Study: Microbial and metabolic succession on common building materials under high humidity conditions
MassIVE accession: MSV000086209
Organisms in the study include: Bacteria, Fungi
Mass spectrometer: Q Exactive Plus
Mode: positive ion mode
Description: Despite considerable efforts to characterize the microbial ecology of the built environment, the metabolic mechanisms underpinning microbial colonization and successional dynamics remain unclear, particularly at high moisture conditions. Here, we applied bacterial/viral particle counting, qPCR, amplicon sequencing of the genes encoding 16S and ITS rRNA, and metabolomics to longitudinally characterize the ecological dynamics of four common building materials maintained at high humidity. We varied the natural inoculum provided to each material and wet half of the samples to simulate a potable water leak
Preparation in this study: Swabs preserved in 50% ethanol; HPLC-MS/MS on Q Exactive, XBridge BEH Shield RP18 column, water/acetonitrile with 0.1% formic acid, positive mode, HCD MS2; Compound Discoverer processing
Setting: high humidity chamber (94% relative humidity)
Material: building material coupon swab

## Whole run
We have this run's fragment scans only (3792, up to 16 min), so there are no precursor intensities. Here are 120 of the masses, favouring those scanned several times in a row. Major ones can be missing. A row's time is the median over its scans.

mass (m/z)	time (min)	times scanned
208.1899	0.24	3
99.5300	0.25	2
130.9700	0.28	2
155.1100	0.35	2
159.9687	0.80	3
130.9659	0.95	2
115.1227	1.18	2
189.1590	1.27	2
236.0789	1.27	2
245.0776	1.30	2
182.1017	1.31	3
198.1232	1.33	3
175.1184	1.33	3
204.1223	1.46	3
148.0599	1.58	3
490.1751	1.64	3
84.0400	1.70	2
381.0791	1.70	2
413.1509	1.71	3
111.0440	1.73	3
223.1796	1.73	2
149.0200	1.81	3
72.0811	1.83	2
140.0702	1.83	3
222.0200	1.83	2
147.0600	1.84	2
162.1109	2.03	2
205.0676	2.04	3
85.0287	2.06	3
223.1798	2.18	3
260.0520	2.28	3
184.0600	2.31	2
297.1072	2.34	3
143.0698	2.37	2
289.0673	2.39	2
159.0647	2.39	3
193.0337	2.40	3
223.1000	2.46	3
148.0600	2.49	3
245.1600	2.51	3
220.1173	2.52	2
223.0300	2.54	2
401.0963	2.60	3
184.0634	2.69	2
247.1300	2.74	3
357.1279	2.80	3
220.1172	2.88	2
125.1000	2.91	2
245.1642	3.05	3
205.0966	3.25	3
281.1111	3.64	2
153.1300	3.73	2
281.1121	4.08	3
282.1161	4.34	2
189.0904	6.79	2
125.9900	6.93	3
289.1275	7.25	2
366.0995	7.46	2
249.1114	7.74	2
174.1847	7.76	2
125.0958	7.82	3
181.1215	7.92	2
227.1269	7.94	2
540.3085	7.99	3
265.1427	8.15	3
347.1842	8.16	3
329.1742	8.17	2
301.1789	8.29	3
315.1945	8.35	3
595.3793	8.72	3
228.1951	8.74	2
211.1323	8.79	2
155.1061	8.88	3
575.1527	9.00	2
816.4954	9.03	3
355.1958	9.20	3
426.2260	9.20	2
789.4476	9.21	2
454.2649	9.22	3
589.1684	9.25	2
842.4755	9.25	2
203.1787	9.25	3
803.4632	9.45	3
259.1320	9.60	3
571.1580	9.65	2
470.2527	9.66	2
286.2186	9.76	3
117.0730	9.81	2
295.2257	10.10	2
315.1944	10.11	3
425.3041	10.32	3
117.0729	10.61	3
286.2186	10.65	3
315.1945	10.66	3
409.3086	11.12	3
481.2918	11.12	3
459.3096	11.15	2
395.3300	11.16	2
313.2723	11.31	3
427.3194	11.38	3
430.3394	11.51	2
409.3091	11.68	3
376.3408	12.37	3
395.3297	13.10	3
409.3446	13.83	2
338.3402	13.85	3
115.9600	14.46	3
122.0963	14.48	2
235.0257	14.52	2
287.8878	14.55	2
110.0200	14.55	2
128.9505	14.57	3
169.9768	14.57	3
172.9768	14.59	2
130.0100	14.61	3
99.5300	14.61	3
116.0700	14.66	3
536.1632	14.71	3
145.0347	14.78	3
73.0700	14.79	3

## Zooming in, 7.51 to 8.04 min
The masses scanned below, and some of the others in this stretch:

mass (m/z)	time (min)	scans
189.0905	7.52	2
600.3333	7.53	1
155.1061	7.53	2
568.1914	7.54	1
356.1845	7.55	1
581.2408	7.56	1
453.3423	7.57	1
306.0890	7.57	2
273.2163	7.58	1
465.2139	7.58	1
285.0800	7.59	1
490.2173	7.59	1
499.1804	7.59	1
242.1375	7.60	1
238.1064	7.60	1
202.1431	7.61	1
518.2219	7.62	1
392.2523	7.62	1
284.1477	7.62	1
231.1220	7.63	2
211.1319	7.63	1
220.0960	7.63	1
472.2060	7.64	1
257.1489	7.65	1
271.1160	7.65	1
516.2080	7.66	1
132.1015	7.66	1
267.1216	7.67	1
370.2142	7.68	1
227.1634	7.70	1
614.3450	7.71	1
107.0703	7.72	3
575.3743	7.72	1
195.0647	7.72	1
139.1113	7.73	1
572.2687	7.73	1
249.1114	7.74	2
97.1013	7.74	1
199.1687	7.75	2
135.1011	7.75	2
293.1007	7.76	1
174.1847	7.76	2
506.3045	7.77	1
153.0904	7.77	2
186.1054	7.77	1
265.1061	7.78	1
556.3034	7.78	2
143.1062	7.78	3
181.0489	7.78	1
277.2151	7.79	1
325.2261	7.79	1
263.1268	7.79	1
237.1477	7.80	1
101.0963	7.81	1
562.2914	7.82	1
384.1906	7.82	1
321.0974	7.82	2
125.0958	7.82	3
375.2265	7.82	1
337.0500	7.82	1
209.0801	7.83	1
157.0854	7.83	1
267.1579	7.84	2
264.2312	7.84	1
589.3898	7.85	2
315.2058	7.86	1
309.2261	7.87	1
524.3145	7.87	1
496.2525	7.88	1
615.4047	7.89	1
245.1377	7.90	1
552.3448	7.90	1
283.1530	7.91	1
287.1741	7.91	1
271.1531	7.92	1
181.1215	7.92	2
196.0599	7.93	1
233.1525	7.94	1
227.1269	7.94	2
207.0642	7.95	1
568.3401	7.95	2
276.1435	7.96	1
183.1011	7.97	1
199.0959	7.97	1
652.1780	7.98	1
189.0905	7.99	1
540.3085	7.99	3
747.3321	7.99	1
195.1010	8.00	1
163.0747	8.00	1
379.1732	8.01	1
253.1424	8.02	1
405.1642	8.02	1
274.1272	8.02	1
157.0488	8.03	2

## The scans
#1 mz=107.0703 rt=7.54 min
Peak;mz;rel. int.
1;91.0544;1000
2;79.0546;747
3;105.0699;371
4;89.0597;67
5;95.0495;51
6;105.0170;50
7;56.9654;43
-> The ion is C4H11O3+. A better scan would help confirm this. Some main peaks are unassigned, so the spectrum may be mixed.

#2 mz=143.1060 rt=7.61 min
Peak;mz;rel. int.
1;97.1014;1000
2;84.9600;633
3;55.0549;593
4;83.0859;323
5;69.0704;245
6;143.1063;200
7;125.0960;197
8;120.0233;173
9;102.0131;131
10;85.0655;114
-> Likely formula C8H14O2 ([M+H]+, ion C8H15O2+).
Assigned peaks: 143.1063 C8H15O2+ (precursor); 125.0960 C8H13O+; 97.1014 C7H13+; 85.0655 C5H9O+; 83.0859 C6H11+; 69.0704 C5H9+; 55.0549 C4H7+

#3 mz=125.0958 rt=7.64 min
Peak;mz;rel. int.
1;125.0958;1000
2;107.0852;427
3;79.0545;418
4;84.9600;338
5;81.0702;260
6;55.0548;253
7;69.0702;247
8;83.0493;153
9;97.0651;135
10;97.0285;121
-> The ion is C8H13O+.
Assigned peaks: 125.0958 C8H13O+ (precursor); 107.0852 C8H11+; 97.0651 C6H9O+; 83.0493 C5H7O+; 81.0702 C6H9+; 79.0545 C6H7+; 69.0702 C5H9+; 55.0548 C4H7+

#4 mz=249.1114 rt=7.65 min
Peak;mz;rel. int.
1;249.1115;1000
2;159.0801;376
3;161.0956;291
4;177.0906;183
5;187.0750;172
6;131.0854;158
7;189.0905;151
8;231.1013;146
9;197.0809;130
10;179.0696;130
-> The ion is C14H17O4+.
Assigned peaks: 249.1115 C14H17O4+ (precursor); 231.1013 C14H15O3+; 197.0809 C10H13O4+; 189.0905 C12H13O2+; 187.0750 C12H11O2+; 179.0696 C10H11O3+; 177.0906 C11H13O2+; 161.0956 C11H13O+; 159.0801 C11H11O+; 131.0854 C10H11+

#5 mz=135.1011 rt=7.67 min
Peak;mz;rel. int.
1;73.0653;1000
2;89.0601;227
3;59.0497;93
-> The ion is C6H15O3+.
Assigned peaks: 89.0601 C4H9O2+; 73.0653 C4H9O+; 59.0497 C3H7O+

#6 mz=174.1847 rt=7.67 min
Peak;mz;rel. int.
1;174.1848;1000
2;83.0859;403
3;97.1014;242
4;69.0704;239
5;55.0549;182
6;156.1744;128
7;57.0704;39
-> The ion is C10H24NO+.
Assigned peaks: 174.1848 C10H24NO+ (precursor); 156.1744 C10H22N+; 97.1014 C7H13+; 83.0859 C6H11+; 69.0704 C5H9+; 57.0704 C4H9+; 55.0549 C4H7+

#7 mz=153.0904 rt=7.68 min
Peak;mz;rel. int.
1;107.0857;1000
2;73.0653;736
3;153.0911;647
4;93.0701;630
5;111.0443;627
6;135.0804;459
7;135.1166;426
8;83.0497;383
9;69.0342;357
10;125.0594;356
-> The ion is C9H13O2+.
Assigned peaks: 153.0911 C9H13O2+ (precursor); 135.0804 C9H11O+; 125.0594 C7H9O2+; 111.0443 C6H7O2+; 107.0857 C8H11+; 93.0701 C7H9+; 83.0497 C5H7O+; 73.0653 C4H9O+; 69.0342 C4H5O+

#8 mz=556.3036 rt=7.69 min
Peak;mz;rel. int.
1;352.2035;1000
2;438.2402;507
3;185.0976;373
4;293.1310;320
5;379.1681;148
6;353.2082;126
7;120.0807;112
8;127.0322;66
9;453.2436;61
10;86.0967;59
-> By mass alone: 120.0807 C8H10N+, 86.0967 C5H12N+.

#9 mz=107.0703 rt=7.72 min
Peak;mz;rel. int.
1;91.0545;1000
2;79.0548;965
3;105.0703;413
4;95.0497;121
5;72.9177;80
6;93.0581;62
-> The ion is C4H11O3+. Some main peaks are unassigned, so the spectrum may be mixed.

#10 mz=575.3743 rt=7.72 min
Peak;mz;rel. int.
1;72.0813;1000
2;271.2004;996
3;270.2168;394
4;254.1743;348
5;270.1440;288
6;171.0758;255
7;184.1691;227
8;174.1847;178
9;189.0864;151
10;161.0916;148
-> Ranked ion formulas (unconfirmed): C26H51N6O8+ 0.55. If right, neutral C26H50N6O8, [M+H]+. Under C26H51N6O8+: assigned product ions: 270.2168 C14H28N3O2+, 270.1440 C12H20N3O4+, 254.1743 C14H24NO3+, 189.0864 C7H13N2O4+, 184.1691 C11H22NO+, 174.1847 C10H24NO+, 171.0758 C7H11N2O3+, 161.0916 C6H13N2O3+, 72.0813 C4H10N+.

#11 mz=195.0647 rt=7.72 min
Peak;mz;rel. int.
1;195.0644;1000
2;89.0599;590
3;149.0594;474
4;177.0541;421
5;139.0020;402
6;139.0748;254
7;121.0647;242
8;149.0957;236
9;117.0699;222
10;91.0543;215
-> Likely formula C10H10O4 ([M+H]+, ion C10H11O4+).
Assigned peaks: 195.0644 C10H11O4+ (precursor); 177.0541 C10H9O3+; 149.0594 C9H9O2+; 139.0748 C8H11O2+; 121.0647 C8H9O+; 117.0699 C9H9+; 91.0543 C7H7+

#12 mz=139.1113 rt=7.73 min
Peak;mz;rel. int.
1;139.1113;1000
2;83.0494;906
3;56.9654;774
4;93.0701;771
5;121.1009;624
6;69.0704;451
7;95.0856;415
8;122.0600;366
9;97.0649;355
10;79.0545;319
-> The ion is C9H15O+.
Assigned peaks: 139.1113 C9H15O+ (precursor); 121.1009 C9H13+; 97.0649 C6H9O+; 95.0856 C7H11+; 93.0701 C7H9+; 83.0494 C5H7O+; 79.0545 C6H7+; 69.0704 C5H9+

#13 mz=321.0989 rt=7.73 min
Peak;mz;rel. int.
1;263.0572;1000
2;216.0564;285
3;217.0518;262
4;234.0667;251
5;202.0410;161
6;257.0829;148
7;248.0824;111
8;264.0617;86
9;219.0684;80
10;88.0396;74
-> Best ion formula, uncertain: C16H18ClN2O3+.
Assigned peaks: 263.0572 C13H12ClN2O2+; 257.0829 C15H14ClN2+; 248.0824 C14H15ClNO+; 219.0684 C12H12ClN2+; 217.0518 C12H10ClN2+; 216.0564 C13H11ClN+; 202.0410 C12H9ClN+; 88.0396 C3H6NO2+

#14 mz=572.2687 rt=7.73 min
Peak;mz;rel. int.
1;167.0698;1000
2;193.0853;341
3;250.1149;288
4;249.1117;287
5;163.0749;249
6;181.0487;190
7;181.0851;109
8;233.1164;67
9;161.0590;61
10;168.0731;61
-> Tentatively Ssioriside, COc1cc(CC(CO)C(COC2OCC(O)C(O)C2O)Cc2cc(OC)c(O)c(OC)c2)cc(OC)c1O or a related isomer (C27H38O12, [M+NH4]+).
Assigned peaks: 249.1117 C14H17O4+; 233.1164 C14H17O3+; 193.0853 C11H13O3+; 181.0851 C10H13O3+; 181.0487 C9H9O4+; 167.0698 C9H11O3+; 163.0749 C10H11O2+; 161.0590 C10H9O2+

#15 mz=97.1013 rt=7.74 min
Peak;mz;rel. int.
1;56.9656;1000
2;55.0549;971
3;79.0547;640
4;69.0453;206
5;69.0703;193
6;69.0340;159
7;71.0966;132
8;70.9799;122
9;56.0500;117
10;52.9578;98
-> The ion is C7H13+. Possibly formed in the source.

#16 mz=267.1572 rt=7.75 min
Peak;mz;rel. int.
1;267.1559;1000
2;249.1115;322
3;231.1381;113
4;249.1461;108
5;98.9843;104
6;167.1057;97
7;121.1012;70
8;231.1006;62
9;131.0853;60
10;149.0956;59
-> Losses from the precursor: H2O to 249.1461, C6H10O4 to 121.1012. By mass alone: 131.0853 C10H11+, 121.1012 C9H13+.

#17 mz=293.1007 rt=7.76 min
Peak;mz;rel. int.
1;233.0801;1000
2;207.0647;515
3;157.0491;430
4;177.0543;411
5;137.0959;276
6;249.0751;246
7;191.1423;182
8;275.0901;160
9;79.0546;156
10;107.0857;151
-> Likely formula C15H16O6 ([M+H]+, ion C15H17O6+).
Assigned peaks: 275.0901 C15H15O5+; 249.0751 C13H13O5+; 233.0801 C13H13O4+; 207.0647 C11H11O4+; 177.0543 C10H9O3+; 157.0491 C7H9O4+; 137.0959 C9H13O+; 107.0857 C8H11+; 79.0546 C6H7+

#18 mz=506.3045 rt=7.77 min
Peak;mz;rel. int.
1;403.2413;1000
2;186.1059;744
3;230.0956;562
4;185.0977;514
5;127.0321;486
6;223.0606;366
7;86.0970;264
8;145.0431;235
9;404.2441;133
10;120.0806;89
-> By mass alone: 120.0806 C8H10N+, 86.0970 C5H12N+. Possible markers: 86.0970 (leucine or isoleucine immonium).

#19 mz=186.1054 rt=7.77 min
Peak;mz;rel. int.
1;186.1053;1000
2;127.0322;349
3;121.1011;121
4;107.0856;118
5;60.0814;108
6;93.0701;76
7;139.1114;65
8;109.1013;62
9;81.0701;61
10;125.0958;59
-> Best ion formula, uncertain: C8H16N3S+.
Assigned peaks: 186.1053 C8H16N3S+ (precursor); 127.0322 C5H7N2S+; 93.0701 C7H9+; 81.0701 C6H9+; 60.0814 C3H10N+

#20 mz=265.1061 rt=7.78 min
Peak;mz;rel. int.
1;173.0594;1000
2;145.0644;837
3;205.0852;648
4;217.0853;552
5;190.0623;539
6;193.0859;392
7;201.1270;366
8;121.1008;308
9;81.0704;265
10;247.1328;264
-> The ion is C14H17O5+.
Assigned peaks: 217.0853 C13H13O3+; 205.0852 C12H13O3+; 193.0859 C11H13O3+; 190.0623 C11H10O3+•; 173.0594 C11H9O2+; 145.0644 C10H9O+; 121.1008 C9H13+; 81.0704 C6H9+

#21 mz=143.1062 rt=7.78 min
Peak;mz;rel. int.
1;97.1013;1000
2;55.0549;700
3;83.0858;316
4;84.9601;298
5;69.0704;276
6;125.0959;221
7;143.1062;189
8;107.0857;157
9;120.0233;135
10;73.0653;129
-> Likely formula C8H14O2 ([M+H]+, ion C8H15O2+).
Assigned peaks: 143.1062 C8H15O2+ (precursor); 125.0959 C8H13O+; 107.0857 C8H11+; 97.1013 C7H13+; 83.0858 C6H11+; 73.0653 C4H9O+; 69.0704 C5H9+; 55.0549 C4H7+

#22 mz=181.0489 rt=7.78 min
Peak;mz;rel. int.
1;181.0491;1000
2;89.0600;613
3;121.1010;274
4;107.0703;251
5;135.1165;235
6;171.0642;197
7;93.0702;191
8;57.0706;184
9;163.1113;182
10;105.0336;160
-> Best ion formula, uncertain: C9H9O4+.

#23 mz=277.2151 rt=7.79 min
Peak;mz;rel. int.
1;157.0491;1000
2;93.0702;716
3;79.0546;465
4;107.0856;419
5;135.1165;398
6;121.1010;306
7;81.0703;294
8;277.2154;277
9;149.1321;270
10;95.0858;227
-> The ion is C18H29O2+.
Assigned peaks: 277.2154 C18H29O2+ (precursor); 149.1321 C11H17+; 135.1165 C10H15+; 121.1010 C9H13+; 107.0856 C8H11+; 95.0858 C7H11+; 93.0702 C7H9+; 81.0703 C6H9+; 79.0546 C6H7+

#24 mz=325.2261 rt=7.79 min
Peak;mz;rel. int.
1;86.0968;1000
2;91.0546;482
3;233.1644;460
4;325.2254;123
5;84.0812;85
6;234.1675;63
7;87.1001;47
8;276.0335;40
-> The ion is C21H29N2O+.
Assigned peaks: 325.2254 C21H29N2O+ (precursor); 233.1644 C14H21N2O+; 91.0546 C7H7+; 86.0968 C5H12N+; 84.0812 C5H10N+

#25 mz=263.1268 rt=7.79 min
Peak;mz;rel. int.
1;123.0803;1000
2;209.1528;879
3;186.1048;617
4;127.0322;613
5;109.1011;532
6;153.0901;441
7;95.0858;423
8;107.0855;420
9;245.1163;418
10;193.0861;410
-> Likely formula C15H18O4 ([M+H]+, ion C15H19O4+).
Assigned peaks: 245.1163 C15H17O3+; 193.0861 C11H13O3+; 153.0901 C9H13O2+; 123.0803 C8H11O+; 109.1011 C8H13+; 107.0855 C8H11+; 95.0858 C7H11+

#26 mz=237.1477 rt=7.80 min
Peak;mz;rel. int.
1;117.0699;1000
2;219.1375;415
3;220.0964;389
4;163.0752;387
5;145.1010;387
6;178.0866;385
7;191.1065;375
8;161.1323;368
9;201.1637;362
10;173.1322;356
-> Likely formula C14H20O3 ([M+H]+, ion C14H21O3+).
Assigned peaks: 219.1375 C14H19O2+; 191.1065 C12H15O2+; 173.1322 C13H17+; 163.0752 C10H11O2+; 161.1323 C12H17+; 145.1010 C11H13+; 117.0699 C9H9+

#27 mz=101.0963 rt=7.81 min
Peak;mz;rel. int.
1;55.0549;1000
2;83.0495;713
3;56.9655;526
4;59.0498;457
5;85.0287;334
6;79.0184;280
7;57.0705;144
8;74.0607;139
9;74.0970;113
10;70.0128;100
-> Best ion formula, uncertain: C6H13O+. A better scan would help confirm this.

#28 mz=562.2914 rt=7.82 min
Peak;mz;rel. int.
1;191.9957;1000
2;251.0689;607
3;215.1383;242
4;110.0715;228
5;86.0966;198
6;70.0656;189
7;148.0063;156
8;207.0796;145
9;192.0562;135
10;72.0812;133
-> By mass alone: 86.0966 C5H12N+, 72.0812 C4H10N+, 70.0656 C4H8N+. Possible markers: 86.0966 (leucine or isoleucine immonium), 70.0656 (proline immonium).

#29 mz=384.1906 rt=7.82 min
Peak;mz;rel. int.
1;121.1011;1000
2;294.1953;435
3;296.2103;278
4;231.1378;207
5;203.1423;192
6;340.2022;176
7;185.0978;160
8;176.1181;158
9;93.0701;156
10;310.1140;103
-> Best ion formula, uncertain: C21H26N3O4+.
Assigned peaks: 340.2022 C20H26N3O2+; 294.1953 C19H24N3+; 231.1378 C15H19O2+; 203.1423 C14H19O+; 176.1181 C10H14N3+; 121.1011 C9H13+; 93.0701 C7H9+

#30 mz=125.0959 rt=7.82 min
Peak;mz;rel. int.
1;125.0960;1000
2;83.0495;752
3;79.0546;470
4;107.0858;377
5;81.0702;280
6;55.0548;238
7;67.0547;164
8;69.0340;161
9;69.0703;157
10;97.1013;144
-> The ion is C8H13O+.
Assigned peaks: 125.0960 C8H13O+ (precursor); 107.0858 C8H11+; 97.1013 C7H13+; 83.0495 C5H7O+; 81.0702 C6H9+; 79.0546 C6H7+; 69.0703 C5H9+; 69.0340 C4H5O+; 67.0547 C5H7+; 55.0548 C4H7+

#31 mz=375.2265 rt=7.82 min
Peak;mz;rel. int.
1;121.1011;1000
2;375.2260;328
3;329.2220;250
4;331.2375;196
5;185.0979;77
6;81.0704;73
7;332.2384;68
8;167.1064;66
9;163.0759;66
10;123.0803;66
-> Likely formula C21H30N2O4 ([M+H]+, ion C21H31N2O4+).
Assigned peaks: 375.2260 C21H31N2O4+ (precursor); 331.2375 C20H31N2O2+; 329.2220 C20H29N2O2+; 167.1064 C10H15O2+; 163.0759 C10H11O2+; 123.0803 C8H11O+; 121.1011 C9H13+; 81.0704 C6H9+

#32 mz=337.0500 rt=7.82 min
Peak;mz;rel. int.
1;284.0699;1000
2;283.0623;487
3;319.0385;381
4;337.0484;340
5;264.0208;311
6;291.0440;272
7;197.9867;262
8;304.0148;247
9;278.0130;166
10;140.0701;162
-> Likely formula C16H14Cl2N2O2 ([M+H]+, ion C16H15Cl2N2O2+).
Chance of each structure for C16H14Cl2N2O2 [M+H]+: 2,8-Dichlororugulovasine A, CNC1Cc2c(Cl)[nH]c3c(Cl)ccc(c23)C12C=C(C)C(=O)O2: 0.26; something else: 0.74
Assigned peaks: 337.0484 C16H15Cl2N2O2+ (precursor); 319.0385 C16H13Cl2N2O+; 291.0440 C15H13Cl2N2+; 284.0699 C16H13ClN2O+•; 283.0623 C16H12ClN2O+; 278.0130 C14H10Cl2NO+; 264.0208 C13H10Cl2N2+•; 197.9867 C9H6Cl2N+; 140.0701 C7H10NO2+

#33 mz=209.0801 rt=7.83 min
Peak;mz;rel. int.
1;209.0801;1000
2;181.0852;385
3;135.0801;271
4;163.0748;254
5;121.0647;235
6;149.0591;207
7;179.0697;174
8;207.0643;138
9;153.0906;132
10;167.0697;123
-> The ion is C11H13O4+.
Assigned peaks: 209.0801 C11H13O4+ (precursor); 181.0852 C10H13O3+; 179.0697 C10H11O3+; 167.0697 C9H11O3+; 163.0748 C10H11O2+; 153.0906 C9H13O2+; 149.0591 C9H9O2+; 135.0801 C9H11O+; 121.0647 C8H9O+

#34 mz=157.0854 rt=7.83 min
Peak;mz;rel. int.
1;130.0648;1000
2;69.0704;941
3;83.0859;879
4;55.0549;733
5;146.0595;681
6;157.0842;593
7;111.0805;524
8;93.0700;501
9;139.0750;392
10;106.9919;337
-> Losses from the precursor: H2O to 139.0750, CH2O2 to 111.0805, CH2O2 + H2O to 93.0700, C2H2O3 to 83.0859. By mass alone: 111.0805 C7H11O+, 93.0700 C7H9+, 83.0859 C6H11+, 69.0704 C5H9+.

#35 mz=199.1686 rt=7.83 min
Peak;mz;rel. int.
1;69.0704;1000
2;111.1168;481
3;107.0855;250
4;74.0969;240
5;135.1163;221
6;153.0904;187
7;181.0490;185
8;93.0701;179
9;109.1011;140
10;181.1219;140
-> Likely formula C12H22O2 ([M+H]+, ion C12H23O2+).
Assigned peaks: 135.1163 C10H15+; 111.1168 C8H15+; 109.1011 C8H13+; 107.0855 C8H11+; 93.0701 C7H9+; 69.0704 C5H9+

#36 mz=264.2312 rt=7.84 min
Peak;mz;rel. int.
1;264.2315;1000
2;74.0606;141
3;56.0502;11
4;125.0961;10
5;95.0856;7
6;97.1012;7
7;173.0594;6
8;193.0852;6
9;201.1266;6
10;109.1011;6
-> Likely formula C17H29NO ([M+H]+, ion C17H30NO+).
Chance of each structure for C17H29NO [M+H]+: Victoxinine, C=C1C2CN(CCO)CC3C2C(C(C)C)CCC13C: 0.38; N-spiro[3.4]octan-8-yl-6-oxaspiro[4.5]decan-9-amine, C1CCC2(C1)CC(NC1CCCC13CCC3)CCO2: 0.03; something else: 0.59
Assigned peaks: 264.2315 C17H30NO+ (precursor); 125.0961 C8H13O+; 109.1011 C8H13+; 97.1012 C7H13+; 95.0856 C7H11+; 74.0606 C3H8NO+; 56.0502 C3H6N+

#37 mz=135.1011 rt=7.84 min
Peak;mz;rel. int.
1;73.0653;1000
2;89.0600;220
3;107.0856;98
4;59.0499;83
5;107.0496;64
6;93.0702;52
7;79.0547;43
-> Likely 2-(2-Ethoxyethoxy)ethanol, CCOCCOCCO (C6H14O3, [M+H]+).
Chance of each structure for C6H14O3 [M+H]+: 2-(2-Ethoxyethoxy)ethanol, CCOCCOCCO: 0.80; something else: 0.20
Assigned peaks: 89.0600 C4H9O2+; 73.0653 C4H9O+ (*CCOCC); 59.0499 C3H7O+

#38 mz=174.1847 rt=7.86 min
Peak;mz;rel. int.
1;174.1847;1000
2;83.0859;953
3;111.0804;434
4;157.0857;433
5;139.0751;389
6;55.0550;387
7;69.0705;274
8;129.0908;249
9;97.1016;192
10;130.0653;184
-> Likely formula C10H23NO ([M+H]+, ion C10H24NO+).
Chance of each structure for C10H23NO [M+H]+: 1-aminodecan-5-ol, CCCCCC(O)CCCCN: 0.15; something else: 0.85
Assigned peaks: 174.1847 C10H24NO+ (precursor); 97.1016 C7H13+; 83.0859 C6H11+; 69.0705 C5H9+; 55.0550 C4H7+

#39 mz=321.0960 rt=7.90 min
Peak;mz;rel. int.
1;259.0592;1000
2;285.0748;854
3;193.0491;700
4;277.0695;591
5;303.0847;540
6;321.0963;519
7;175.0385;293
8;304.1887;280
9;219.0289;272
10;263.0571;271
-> Likely formula C16H16O7 ([M+H]+, ion C16H17O7+).
Assigned peaks: 321.0963 C16H17O7+ (precursor); 285.0748 C16H13O5+; 277.0695 C14H13O6+; 259.0592 C14H11O5+; 219.0289 C11H7O5+; 193.0491 C10H9O4+; 175.0385 C10H7O3+

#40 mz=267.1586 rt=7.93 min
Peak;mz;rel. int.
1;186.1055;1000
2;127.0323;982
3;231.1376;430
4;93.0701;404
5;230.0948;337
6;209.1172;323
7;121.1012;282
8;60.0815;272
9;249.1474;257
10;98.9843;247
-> The ion is C15H23O4+.
Assigned peaks: 249.1474 C15H21O3+; 231.1376 C15H19O2+; 209.1172 C12H17O3+; 121.1012 C9H13+; 93.0701 C7H9+

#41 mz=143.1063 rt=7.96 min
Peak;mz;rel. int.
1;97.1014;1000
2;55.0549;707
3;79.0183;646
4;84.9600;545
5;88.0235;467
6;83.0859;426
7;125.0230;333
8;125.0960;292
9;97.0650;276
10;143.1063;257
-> Likely formula C8H14O2 ([M+H]+, ion C8H15O2+).
Assigned peaks: 143.1063 C8H15O2+ (precursor); 125.0960 C8H13O+; 97.1014 C7H13+; 97.0650 C6H9O+; 83.0859 C6H11+; 55.0549 C4H7+

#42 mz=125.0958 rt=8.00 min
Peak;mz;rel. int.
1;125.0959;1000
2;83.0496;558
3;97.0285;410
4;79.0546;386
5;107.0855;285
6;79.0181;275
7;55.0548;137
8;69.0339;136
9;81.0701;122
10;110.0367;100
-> Likely formula C8H12O ([M+H]+, ion C8H13O+).
Chance of each structure: 2,3-Dimethyl-2-cyclohexen-1-one, CC1=C(C)C(=O)CCC1 as [M+H]+: 0.13; 2,4-Octadienal, CCCC=CC=CC=O as [M+H]+: 0.13; gamma-Octanolactone, CCCCC1CCC(=O)O1 as [M+H-H2O]+: 0.05; something else: 0.69
Assigned peaks: 125.0959 C8H13O+ (precursor); 107.0855 C8H11+; 83.0496 C5H7O+; 81.0701 C6H9+; 79.0546 C6H7+; 69.0339 C4H5O+; 55.0548 C4H7+

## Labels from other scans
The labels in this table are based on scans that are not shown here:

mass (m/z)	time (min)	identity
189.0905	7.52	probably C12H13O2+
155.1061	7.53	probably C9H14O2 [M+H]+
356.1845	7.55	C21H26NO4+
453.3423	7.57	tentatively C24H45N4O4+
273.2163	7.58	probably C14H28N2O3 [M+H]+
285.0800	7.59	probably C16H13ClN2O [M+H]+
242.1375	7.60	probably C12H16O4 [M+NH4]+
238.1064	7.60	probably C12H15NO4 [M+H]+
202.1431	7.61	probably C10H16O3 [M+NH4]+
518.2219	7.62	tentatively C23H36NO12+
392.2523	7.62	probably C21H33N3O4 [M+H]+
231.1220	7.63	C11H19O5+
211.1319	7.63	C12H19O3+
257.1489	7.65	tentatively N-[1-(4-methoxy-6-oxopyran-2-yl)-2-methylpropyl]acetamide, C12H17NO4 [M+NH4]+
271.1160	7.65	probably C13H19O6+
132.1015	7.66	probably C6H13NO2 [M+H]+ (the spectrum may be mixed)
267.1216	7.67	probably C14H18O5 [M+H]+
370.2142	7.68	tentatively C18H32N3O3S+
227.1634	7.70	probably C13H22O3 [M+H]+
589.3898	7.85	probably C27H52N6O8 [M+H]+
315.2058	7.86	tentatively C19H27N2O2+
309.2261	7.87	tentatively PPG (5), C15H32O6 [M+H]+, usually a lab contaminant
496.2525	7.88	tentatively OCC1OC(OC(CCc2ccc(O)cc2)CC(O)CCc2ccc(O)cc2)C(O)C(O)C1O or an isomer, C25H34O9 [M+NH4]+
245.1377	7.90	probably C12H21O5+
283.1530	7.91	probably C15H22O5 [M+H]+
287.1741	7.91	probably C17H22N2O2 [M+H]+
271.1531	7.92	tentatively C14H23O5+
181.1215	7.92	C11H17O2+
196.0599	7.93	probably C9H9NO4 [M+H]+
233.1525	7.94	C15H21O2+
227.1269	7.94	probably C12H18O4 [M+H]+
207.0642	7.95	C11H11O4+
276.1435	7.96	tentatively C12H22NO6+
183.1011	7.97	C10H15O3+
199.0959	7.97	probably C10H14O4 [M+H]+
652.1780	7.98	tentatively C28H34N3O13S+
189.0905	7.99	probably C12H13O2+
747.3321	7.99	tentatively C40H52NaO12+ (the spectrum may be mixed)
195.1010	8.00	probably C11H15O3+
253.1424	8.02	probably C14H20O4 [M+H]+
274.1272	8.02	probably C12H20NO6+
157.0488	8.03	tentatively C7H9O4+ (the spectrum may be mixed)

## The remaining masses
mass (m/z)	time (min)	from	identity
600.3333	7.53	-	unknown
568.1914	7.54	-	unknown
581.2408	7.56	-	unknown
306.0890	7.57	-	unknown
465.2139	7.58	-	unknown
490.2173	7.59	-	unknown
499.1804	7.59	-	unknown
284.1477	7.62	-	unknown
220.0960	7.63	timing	probably [M+H-H2O]+ of the molecule that gives 238.1064 (C12H15NO4)
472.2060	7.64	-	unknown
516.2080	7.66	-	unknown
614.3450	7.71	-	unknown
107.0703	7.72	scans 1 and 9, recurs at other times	probably C4H11O3+ (the spectrum may be mixed) (perhaps background, or a peak's tail)
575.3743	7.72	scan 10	unknown
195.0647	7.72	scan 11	probably C10H10O4 [M+H]+
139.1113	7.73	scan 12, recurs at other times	C9H15O+ (perhaps background, or a peak's tail)
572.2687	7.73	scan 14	tentatively Ssioriside or an isomer, C27H38O12 [M+NH4]+
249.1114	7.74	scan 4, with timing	probably [M+H-H2O]+ of the molecule that gives 267.1216 (C14H18O5)
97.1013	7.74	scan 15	probably C7H13+
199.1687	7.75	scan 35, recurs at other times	probably C12H22O2 [M+H]+ (perhaps background, or a peak's tail)
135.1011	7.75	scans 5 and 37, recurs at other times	likely 2-(2-Ethoxyethoxy)ethanol, C6H14O3 [M+H]+, usually a lab contaminant (perhaps background, or a peak's tail)
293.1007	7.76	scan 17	probably C15H16O6 [M+H]+
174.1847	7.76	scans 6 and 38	probably C10H23NO [M+H]+
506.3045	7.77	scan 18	unknown
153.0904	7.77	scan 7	C9H13O2+
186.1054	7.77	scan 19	tentatively C8H16N3S+
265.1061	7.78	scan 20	C14H17O5+
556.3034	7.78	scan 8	unknown
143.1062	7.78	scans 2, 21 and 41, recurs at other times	probably C8H14O2 [M+H]+ (perhaps background, or a peak's tail)
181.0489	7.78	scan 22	tentatively C9H9O4+
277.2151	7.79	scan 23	C18H29O2+
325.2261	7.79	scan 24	C21H29N2O+
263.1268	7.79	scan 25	probably C15H18O4 [M+H]+
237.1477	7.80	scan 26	probably C14H20O3 [M+H]+
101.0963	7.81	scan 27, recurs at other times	tentatively C6H13O+ (perhaps background, or a peak's tail)
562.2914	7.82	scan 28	unknown
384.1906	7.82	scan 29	tentatively C21H26N3O4+
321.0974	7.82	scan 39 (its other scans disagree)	probably C16H16O7 [M+H]+
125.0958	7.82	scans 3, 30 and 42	probably C8H12O [M+H]+
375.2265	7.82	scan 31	probably C21H30N2O4 [M+H]+
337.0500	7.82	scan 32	probably C16H14Cl2N2O2 [M+H]+
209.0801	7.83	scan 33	C11H13O4+
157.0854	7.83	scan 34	unknown
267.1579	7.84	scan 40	C15H23O4+
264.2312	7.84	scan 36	probably C17H29NO [M+H]+
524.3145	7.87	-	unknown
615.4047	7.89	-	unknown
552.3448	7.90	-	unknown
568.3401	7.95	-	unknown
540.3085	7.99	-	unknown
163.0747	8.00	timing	probably [M+H-2H2O]+ of the molecule that gives 199.0959 (C10H14O4)
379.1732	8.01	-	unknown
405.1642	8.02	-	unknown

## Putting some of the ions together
- At 7.60 min, 2 masses probably come from one molecule, C12H15NO4: 238.1064 [M+H]+ and 220.0960 [M+H-H2O]+.
- At 7.67 min, 2 masses probably come from one molecule, C14H18O5: 267.1216 [M+H]+ and 249.1114 [M+H-H2O]+.
- At 7.97 min, 2 masses probably come from one molecule, C10H14O4: 199.0959 [M+H]+ and 163.0747 [M+H-2H2O]+.